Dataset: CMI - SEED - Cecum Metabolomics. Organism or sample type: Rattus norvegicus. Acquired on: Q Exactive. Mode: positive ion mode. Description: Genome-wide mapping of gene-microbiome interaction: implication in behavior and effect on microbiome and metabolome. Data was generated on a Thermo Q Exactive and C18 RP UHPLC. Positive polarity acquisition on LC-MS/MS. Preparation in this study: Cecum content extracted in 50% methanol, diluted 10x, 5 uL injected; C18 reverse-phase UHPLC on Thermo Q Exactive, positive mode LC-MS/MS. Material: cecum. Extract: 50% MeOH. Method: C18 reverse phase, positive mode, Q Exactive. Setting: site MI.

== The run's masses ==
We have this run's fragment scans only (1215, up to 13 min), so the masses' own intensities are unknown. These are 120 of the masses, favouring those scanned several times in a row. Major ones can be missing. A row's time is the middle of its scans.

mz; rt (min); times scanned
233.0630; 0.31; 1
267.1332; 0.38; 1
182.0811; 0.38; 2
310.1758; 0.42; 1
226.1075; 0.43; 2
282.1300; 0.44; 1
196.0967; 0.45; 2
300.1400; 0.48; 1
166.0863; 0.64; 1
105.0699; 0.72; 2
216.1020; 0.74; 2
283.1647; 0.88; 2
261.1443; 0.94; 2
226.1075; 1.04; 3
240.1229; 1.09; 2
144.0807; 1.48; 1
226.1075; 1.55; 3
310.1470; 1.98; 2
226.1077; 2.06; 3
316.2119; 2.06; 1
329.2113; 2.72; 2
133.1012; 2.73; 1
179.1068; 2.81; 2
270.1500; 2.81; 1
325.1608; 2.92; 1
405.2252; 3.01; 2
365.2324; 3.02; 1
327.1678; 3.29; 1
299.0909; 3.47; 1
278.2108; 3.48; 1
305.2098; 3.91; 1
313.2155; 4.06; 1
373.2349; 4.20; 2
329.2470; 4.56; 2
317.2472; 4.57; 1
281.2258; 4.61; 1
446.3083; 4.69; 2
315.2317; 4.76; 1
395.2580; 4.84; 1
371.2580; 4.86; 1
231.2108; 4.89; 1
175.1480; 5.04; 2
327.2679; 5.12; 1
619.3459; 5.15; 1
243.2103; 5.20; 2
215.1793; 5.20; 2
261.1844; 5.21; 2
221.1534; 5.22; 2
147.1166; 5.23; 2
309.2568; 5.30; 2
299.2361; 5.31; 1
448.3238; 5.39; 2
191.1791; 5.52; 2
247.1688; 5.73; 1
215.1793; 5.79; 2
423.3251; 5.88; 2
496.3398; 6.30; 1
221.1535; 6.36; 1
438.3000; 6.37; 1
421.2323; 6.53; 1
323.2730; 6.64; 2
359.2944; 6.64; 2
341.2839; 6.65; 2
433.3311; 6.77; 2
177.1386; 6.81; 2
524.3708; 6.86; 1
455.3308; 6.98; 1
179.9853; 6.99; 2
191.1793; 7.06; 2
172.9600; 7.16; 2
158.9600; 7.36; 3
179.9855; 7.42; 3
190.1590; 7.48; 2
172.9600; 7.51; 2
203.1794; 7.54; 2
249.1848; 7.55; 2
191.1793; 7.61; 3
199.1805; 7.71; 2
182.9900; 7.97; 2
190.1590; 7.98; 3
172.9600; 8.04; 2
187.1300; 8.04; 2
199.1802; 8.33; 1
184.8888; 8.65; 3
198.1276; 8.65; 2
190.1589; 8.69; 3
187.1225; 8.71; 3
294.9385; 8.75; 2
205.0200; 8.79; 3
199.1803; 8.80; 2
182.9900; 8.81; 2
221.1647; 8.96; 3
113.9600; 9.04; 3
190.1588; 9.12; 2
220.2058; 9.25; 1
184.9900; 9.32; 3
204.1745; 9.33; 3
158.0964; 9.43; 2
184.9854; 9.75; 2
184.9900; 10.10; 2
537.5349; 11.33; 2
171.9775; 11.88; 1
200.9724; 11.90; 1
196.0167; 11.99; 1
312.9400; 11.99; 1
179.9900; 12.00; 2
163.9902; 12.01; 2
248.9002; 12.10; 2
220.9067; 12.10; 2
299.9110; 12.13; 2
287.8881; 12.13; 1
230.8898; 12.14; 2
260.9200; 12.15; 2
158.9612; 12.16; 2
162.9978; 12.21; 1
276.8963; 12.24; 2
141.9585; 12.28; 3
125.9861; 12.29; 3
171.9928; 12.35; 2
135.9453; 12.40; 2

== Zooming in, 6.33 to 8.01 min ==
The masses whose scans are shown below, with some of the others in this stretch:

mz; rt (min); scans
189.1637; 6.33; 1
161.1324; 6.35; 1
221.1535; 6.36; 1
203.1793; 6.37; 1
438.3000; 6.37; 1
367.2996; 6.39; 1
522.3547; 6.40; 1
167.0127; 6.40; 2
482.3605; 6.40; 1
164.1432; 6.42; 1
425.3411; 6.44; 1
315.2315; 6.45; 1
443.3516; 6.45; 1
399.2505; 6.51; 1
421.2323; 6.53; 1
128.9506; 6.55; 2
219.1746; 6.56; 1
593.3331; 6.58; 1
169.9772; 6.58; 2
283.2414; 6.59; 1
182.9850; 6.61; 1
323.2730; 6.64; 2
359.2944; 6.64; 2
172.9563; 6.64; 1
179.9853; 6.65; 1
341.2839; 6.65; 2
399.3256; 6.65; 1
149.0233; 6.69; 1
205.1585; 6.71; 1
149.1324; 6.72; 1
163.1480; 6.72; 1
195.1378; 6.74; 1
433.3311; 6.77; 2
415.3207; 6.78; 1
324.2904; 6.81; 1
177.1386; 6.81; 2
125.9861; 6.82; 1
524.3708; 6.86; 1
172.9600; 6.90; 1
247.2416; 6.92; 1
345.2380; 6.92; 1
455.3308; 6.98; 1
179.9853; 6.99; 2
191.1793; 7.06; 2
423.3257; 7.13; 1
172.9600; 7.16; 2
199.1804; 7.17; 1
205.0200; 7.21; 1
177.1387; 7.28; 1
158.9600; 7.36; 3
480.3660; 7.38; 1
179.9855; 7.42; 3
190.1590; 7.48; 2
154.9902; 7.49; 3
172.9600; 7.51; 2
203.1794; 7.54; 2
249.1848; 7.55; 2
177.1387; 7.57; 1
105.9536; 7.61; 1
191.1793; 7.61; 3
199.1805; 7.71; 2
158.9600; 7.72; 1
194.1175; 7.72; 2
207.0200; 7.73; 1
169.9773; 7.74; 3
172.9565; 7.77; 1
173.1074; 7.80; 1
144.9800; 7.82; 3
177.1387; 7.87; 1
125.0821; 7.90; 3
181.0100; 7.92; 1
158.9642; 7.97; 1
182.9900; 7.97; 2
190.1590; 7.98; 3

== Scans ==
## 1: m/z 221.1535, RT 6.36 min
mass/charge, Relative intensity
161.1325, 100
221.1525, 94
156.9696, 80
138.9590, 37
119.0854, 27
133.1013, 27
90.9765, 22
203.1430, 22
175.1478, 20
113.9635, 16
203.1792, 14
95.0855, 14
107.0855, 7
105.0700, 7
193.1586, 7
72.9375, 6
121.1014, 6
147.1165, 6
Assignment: Ion C14H21O2+, likely [M+H]+ of C14H20O2; structure open.
Assigned peaks:
m/z 95.0855 C7H11+
m/z 105.0700 C8H9+
m/z 107.0855 C8H11+
m/z 119.0854 C9H11+
m/z 121.1014 C9H13+
m/z 133.1013 C10H13+
m/z 147.1165 C11H15+
m/z 161.1325 C12H17+
m/z 175.1478 C13H19+
m/z 193.1586 C13H21O+
m/z 203.1430 C14H19O+
m/z 221.1525 precursor

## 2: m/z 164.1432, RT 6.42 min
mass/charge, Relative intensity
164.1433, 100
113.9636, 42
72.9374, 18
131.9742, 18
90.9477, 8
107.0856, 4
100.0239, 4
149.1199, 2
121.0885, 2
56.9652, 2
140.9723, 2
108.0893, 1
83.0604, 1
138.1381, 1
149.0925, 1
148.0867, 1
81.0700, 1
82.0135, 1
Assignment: Likely inorganic or metal-containing ion. This scan alone may not settle the call.

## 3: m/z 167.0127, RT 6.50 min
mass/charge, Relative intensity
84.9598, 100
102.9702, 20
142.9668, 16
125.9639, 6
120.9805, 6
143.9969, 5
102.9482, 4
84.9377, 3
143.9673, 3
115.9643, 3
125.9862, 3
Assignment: Likely inorganic or metal-containing ion.

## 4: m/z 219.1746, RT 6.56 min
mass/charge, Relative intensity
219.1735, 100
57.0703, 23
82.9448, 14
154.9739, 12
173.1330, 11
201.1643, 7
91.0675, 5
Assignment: Tentative composition C15H23O+. This scan alone may not settle the call.
Assigned peaks:
m/z 57.0703 C4H9+
m/z 173.1330 C13H17+
m/z 201.1643 C15H21+
m/z 219.1735 precursor

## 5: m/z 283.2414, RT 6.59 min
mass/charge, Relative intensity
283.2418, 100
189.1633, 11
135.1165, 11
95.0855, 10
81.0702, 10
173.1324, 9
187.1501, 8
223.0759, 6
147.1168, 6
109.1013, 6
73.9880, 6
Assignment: Tentatively 3alpha-hydroxy-5alpha-pregnan-20-one, CC(=O)C1CCC2C3CCC4CC(O)CCC4(C)C3CCC12C (C21H34O2, [M+H-2H2O]+).
Assigned peaks:
m/z 81.0702 C6H9+
m/z 95.0855 C7H11+
m/z 109.1013 C8H13+
m/z 135.1165 C10H15+
m/z 147.1168 C11H15+
m/z 173.1324 C13H17+
m/z 189.1633 C14H21+
m/z 283.2418 precursor
Structure candidates, most likely first:
3alpha-hydroxy-5alpha-pregnan-20-one, CC(=O)C1CCC2C3CCC4CC(O)CCC4(C)C3CCC12C as [M+H-2H2O]+ (0.51)
Allylestrenol, C=CCC1(O)CCC2C3CCC4=CCCCC4C3CCC21C as [M+H-H2O]+ (0.08)
other (0.41)

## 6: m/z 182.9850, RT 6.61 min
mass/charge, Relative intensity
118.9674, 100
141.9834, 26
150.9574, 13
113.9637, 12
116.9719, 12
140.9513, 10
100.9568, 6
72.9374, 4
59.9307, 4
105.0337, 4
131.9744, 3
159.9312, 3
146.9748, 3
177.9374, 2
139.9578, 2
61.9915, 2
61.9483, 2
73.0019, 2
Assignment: Likely inorganic or metal-containing ion.

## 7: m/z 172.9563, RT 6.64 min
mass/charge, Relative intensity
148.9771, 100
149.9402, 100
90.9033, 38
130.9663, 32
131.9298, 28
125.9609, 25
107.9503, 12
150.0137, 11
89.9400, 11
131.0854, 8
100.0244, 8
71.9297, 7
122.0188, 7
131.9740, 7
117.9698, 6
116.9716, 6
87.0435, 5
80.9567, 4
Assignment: Likely inorganic or metal-containing ion.

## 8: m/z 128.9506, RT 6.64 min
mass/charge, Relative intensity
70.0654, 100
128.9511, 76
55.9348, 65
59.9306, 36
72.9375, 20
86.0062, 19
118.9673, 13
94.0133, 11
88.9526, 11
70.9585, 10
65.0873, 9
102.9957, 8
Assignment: Likely inorganic or metal-containing ion. This scan alone may not settle the call.

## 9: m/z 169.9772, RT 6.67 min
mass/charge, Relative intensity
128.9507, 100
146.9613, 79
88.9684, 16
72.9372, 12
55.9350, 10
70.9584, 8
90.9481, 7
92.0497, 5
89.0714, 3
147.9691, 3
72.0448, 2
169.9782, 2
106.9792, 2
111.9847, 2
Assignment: Likely inorganic or metal-containing ion.

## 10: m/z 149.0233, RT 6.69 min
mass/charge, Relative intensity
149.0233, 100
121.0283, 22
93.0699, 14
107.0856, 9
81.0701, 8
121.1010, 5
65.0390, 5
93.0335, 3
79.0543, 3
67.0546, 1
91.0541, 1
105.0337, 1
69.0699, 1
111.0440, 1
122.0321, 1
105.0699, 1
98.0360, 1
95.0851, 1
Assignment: Ion formula C8H5O3+; adduct and structure open.

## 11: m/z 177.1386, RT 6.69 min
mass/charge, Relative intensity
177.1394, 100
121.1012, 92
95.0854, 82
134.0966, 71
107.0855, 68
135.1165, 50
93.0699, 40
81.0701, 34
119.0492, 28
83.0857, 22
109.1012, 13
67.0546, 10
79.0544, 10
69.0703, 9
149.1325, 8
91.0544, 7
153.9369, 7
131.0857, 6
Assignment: Ion C11H17N2+, likely [M+H]+ of C11H16N2; structure open.
Assigned peaks:
m/z 67.0546 C5H7+
m/z 69.0703 C5H9+
m/z 79.0544 C6H7+
m/z 81.0701 C6H9+
m/z 83.0857 C6H11+
m/z 91.0544 C7H7+
m/z 93.0699 C7H9+
m/z 95.0854 C7H11+
m/z 107.0855 C8H11+
m/z 109.1012 C8H13+
m/z 121.1012 C9H13+
m/z 131.0857 C10H11+
m/z 134.0966 C9H12N+
m/z 135.1165 C10H15+
m/z 177.1394 precursor
Structure candidates for C11H16N2 [M+H]+, most likely first:
1-(3-Methylphenyl)piperazine, Cc1cccc(N2CCNCC2)c1 (0.10)
1-(4-methylphenyl)piperazine, Cc1ccc(N2CCNCC2)cc1 (0.06)
Ortho-Methylphenylpiperazine, Cc1ccccc1N1CCNCC1 (0.04)
other (0.80)

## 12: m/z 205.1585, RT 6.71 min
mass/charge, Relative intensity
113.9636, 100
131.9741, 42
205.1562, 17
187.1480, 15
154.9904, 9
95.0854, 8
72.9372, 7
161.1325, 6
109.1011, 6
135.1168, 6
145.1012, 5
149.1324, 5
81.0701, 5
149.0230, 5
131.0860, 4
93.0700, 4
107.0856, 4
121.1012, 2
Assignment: Ion formula C14H21O+; adduct and structure open. Some main peaks are unassigned, so the spectrum may be mixed.

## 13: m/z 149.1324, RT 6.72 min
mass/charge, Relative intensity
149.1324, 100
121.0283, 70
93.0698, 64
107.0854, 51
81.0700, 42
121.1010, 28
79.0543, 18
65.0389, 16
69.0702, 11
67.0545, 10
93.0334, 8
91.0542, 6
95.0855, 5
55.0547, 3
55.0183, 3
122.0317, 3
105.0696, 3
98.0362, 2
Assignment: Ion formula C11H17+; adduct and structure open.
Assigned peaks:
m/z 55.0547 C4H7+
m/z 65.0389 C5H5+
m/z 67.0545 C5H7+
m/z 69.0702 C5H9+
m/z 79.0543 C6H7+
m/z 81.0700 C6H9+
m/z 91.0542 C7H7+
m/z 93.0698 C7H9+
m/z 95.0855 C7H11+
m/z 107.0854 C8H11+
m/z 121.1010 C9H13+
m/z 149.1324 precursor

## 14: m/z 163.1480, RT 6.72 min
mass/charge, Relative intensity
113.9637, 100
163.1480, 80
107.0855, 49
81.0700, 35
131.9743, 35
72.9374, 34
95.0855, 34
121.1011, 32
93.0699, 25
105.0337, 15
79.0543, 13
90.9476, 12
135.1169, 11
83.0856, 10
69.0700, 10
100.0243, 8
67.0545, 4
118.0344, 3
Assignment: Ion formula C12H19+; adduct and structure open.
Assigned peaks:
m/z 69.0700 C5H9+
m/z 79.0543 C6H7+
m/z 81.0700 C6H9+
m/z 83.0856 C6H11+
m/z 93.0699 C7H9+
m/z 95.0855 C7H11+
m/z 107.0855 C8H11+
m/z 121.1011 C9H13+
m/z 135.1169 C10H15+
m/z 163.1480 precursor

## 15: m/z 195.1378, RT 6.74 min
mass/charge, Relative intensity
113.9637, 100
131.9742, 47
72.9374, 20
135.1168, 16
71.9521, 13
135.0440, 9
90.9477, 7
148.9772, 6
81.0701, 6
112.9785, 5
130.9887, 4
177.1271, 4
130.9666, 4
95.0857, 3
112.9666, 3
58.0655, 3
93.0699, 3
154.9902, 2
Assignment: Ion C12H19O2+, likely [M+H]+ of C12H18O2; structure open. Some main peaks are unassigned, so the spectrum may be mixed.

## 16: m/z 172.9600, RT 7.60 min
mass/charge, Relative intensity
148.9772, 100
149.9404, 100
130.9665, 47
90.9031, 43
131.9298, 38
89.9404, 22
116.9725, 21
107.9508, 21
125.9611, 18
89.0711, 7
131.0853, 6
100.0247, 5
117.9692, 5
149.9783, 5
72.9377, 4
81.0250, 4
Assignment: Likely inorganic or metal-containing ion.

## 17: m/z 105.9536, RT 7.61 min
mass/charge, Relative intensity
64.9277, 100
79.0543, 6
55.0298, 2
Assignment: Likely inorganic or metal-containing ion. This scan alone may not settle the call.

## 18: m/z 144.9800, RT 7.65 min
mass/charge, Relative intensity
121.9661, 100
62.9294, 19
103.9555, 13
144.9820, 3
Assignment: Likely inorganic or metal-containing ion. This scan alone may not settle the call.

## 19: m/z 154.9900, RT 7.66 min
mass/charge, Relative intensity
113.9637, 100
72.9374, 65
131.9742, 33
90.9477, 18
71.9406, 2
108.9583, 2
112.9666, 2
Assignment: Likely inorganic or metal-containing ion.

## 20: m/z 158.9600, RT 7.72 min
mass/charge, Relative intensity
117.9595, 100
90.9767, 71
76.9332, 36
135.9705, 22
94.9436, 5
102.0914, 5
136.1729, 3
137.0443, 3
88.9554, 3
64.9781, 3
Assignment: Likely inorganic or metal-containing ion.

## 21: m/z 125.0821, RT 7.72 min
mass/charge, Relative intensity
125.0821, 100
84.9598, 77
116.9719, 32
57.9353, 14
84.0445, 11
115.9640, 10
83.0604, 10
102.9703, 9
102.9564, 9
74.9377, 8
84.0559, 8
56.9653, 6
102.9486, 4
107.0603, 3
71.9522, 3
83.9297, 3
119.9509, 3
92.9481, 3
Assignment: Fragments with one fitting formula: 84.0559 C3H6N3+, 84.0445 C4H6NO+, 83.0604 C4H7N2+. No confident formula. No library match.

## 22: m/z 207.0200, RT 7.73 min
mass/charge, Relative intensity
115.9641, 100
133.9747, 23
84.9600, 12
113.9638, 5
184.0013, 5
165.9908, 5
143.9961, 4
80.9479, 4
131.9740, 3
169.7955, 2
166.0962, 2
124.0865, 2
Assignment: Likely inorganic or metal-containing ion.

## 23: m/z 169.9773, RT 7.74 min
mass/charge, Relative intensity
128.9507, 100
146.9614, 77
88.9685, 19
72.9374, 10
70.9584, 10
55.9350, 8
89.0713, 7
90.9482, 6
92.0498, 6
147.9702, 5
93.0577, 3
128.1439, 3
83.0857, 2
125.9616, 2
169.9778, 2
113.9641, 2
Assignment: Likely inorganic or metal-containing ion.

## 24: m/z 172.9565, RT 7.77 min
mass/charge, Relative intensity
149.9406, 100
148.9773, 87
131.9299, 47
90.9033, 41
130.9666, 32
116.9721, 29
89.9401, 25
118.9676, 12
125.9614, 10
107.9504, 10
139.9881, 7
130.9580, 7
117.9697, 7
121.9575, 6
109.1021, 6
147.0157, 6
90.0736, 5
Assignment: Likely inorganic or metal-containing ion.

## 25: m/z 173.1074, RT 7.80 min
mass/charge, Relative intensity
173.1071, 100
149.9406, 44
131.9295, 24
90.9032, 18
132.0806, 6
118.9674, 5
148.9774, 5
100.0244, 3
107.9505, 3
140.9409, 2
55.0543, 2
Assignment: Likely inorganic or metal-containing ion.

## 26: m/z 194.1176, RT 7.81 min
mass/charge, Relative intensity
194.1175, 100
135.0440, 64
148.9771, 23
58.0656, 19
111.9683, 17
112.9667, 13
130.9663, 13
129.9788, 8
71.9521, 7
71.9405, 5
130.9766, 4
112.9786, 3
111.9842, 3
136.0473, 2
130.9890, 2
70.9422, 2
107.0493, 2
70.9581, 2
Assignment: Ion C11H16NO2+, likely [M]+ of C11H16NO2; structure open.
Assigned peaks:
m/z 58.0656 C3H8N+
m/z 135.0440 C8H7O2+
m/z 194.1175 precursor
Structure candidates for C11H16NO2 [M]+, most likely first:
(4-carboxyphenyl)methyl-trimethylazanium, C[N+](C)(C)Cc1ccc(C(=O)O)cc1 (0.53)
other (0.47)

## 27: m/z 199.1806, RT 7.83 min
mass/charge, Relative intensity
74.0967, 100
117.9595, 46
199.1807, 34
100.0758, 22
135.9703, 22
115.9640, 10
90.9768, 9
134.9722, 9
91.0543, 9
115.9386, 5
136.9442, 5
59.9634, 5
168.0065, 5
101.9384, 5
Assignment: Ion C11H23N2O+, likely [M+H]+ of C11H22N2O; structure open. Likely class: Organic carbonic acids and derivatives. This scan alone may not settle the call.
Assigned peaks:
m/z 74.0967 C4H12N+
m/z 91.0543 C7H7+
m/z 100.0758 C5H10NO+
m/z 199.1807 precursor
Structure candidates for C11H22N2O [M+H]+, most likely first:
3-cyclohexyl-1,1-diethylurea, CCN(CC)C(=O)NC1CCCCC1 (0.24)
other (0.76)

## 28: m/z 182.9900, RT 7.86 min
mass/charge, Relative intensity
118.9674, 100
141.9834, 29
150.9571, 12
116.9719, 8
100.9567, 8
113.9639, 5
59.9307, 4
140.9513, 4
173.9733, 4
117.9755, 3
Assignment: Likely inorganic or metal-containing ion.

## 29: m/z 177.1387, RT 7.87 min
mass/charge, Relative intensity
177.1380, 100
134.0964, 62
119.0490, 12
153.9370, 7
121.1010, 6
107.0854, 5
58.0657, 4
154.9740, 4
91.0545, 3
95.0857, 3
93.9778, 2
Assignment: Ion C11H17N2+, likely [M+H]+ of C11H16N2; structure open.
Assigned peaks:
m/z 58.0657 C3H8N+
m/z 91.0545 C7H7+
m/z 95.0857 C7H11+
m/z 107.0854 C8H11+
m/z 121.1010 C9H13+
m/z 134.0964 C9H12N+
m/z 177.1380 precursor
Structure candidates for C11H16N2 [M+H]+, most likely first:
1-(3-Methylphenyl)piperazine, Cc1cccc(N2CCNCC2)c1 (0.20)
1-(4-methylphenyl)piperazine, Cc1ccc(N2CCNCC2)cc1 (0.05)
Ortho-Methylphenylpiperazine, Cc1ccccc1N1CCNCC1 (0.03)
1-methyl-3-phenylpiperazine, CN1CCNC(c2ccccc2)C1 (0.03)
other (0.69)

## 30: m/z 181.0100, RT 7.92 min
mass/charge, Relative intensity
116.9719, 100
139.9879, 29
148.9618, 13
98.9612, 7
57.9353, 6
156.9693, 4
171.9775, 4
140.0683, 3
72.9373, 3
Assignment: Likely inorganic or metal-containing ion.

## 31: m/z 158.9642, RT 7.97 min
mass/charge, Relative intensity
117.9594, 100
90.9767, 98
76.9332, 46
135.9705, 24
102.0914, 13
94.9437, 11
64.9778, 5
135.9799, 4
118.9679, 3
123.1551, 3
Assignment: Likely salt cluster ion.

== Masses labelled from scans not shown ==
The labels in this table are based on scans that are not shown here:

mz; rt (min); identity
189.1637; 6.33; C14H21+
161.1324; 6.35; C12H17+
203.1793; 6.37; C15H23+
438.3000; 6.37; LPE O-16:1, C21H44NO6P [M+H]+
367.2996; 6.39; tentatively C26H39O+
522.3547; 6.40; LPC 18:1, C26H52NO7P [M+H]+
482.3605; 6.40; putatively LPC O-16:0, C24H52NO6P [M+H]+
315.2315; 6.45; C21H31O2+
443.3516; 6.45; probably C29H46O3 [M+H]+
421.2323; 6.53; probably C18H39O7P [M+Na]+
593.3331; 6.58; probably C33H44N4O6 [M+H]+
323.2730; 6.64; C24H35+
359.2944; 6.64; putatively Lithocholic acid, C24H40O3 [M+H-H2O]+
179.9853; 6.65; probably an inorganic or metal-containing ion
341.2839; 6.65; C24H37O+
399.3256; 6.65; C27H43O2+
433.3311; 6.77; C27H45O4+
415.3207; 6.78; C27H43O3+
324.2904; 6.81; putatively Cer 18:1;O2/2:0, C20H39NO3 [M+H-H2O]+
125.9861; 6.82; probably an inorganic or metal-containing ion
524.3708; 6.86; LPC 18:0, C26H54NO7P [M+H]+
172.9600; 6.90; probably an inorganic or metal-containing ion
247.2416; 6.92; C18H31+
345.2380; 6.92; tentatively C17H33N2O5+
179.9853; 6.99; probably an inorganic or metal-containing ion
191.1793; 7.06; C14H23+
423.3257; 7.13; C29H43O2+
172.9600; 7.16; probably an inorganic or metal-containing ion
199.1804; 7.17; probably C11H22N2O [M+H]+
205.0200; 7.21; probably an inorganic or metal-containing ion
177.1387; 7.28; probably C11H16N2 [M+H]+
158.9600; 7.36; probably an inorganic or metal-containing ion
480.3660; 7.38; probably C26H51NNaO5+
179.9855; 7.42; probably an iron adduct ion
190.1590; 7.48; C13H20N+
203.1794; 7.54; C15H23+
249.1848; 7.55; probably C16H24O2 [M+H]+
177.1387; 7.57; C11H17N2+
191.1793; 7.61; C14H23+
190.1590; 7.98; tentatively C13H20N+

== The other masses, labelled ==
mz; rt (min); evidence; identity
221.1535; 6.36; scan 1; probably C14H20O2 [M+H]+
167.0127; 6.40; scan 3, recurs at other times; probably an inorganic or metal-containing ion (perhaps background, or a peak's tail)
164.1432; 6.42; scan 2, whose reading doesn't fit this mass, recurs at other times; unassigned (perhaps background, or a peak's tail)
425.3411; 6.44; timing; probably [M+H-H2O]+ of the molecule that gives 443.3516 (C29H46O3)
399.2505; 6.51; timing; probably [M+H]+ of the molecule that gives 421.2323 (C18H39O7P)
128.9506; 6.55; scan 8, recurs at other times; probably an inorganic or metal-containing ion (perhaps background, or a peak's tail)
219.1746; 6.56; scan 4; tentatively C15H23O+
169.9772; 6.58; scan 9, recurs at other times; probably an inorganic or metal-containing ion (perhaps background, or a peak's tail)
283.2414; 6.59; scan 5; tentatively 3alpha-hydroxy-5alpha-pregnan-20-one, C21H34O2 [M+H-2H2O]+
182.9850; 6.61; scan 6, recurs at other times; probably an inorganic or metal-containing ion (perhaps background, or a peak's tail)
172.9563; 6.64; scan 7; probably an inorganic or metal-containing ion
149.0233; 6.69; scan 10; probably C8H5O3+
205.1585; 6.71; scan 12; probably C14H21O+ (the spectrum may be mixed)
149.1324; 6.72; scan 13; C11H17+
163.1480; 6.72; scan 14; C12H19+
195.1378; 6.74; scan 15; probably C12H18O2 [M+H]+ (the spectrum may be mixed)
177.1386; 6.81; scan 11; probably C11H16N2 [M+H]+
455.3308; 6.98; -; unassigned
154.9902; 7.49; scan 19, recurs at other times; probably an inorganic or metal-containing ion (perhaps background, or a peak's tail)
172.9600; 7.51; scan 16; probably an inorganic or metal-containing ion
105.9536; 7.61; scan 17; probably an inorganic or metal-containing ion
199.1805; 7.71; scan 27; probably C11H22N2O [M+H]+
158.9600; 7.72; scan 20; probably an inorganic or metal-containing ion
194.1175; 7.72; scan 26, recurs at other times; probably C11H16NO2 [M]+ (perhaps background, or a peak's tail)
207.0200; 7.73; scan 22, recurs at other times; probably an inorganic or metal-containing ion (perhaps background, or a peak's tail)
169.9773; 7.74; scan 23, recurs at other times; probably an inorganic or metal-containing ion (perhaps background, or a peak's tail)
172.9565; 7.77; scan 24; probably an inorganic or metal-containing ion
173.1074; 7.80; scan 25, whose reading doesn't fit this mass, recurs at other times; unassigned (perhaps background, or a peak's tail)
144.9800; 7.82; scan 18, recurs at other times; probably an inorganic or metal-containing ion (perhaps background, or a peak's tail)
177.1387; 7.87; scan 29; probably C11H16N2 [M+H]+
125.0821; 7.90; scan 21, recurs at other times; unassigned (perhaps background, or a peak's tail)
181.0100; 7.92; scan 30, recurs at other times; probably an inorganic or metal-containing ion (perhaps background, or a peak's tail)
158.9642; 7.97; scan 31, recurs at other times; probably a salt cluster ion (perhaps background, or a peak's tail)
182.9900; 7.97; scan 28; probably an inorganic or metal-containing ion

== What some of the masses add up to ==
- At 6.45 min, 2 masses probably come from one molecule, C29H46O3: 443.3516 [M+H]+ and 425.3411 [M+H-H2O]+.
- At 6.53 min, 2 masses probably come from one molecule, C18H39O7P: 421.2323 [M+Na]+ and 399.2505 [M+H]+.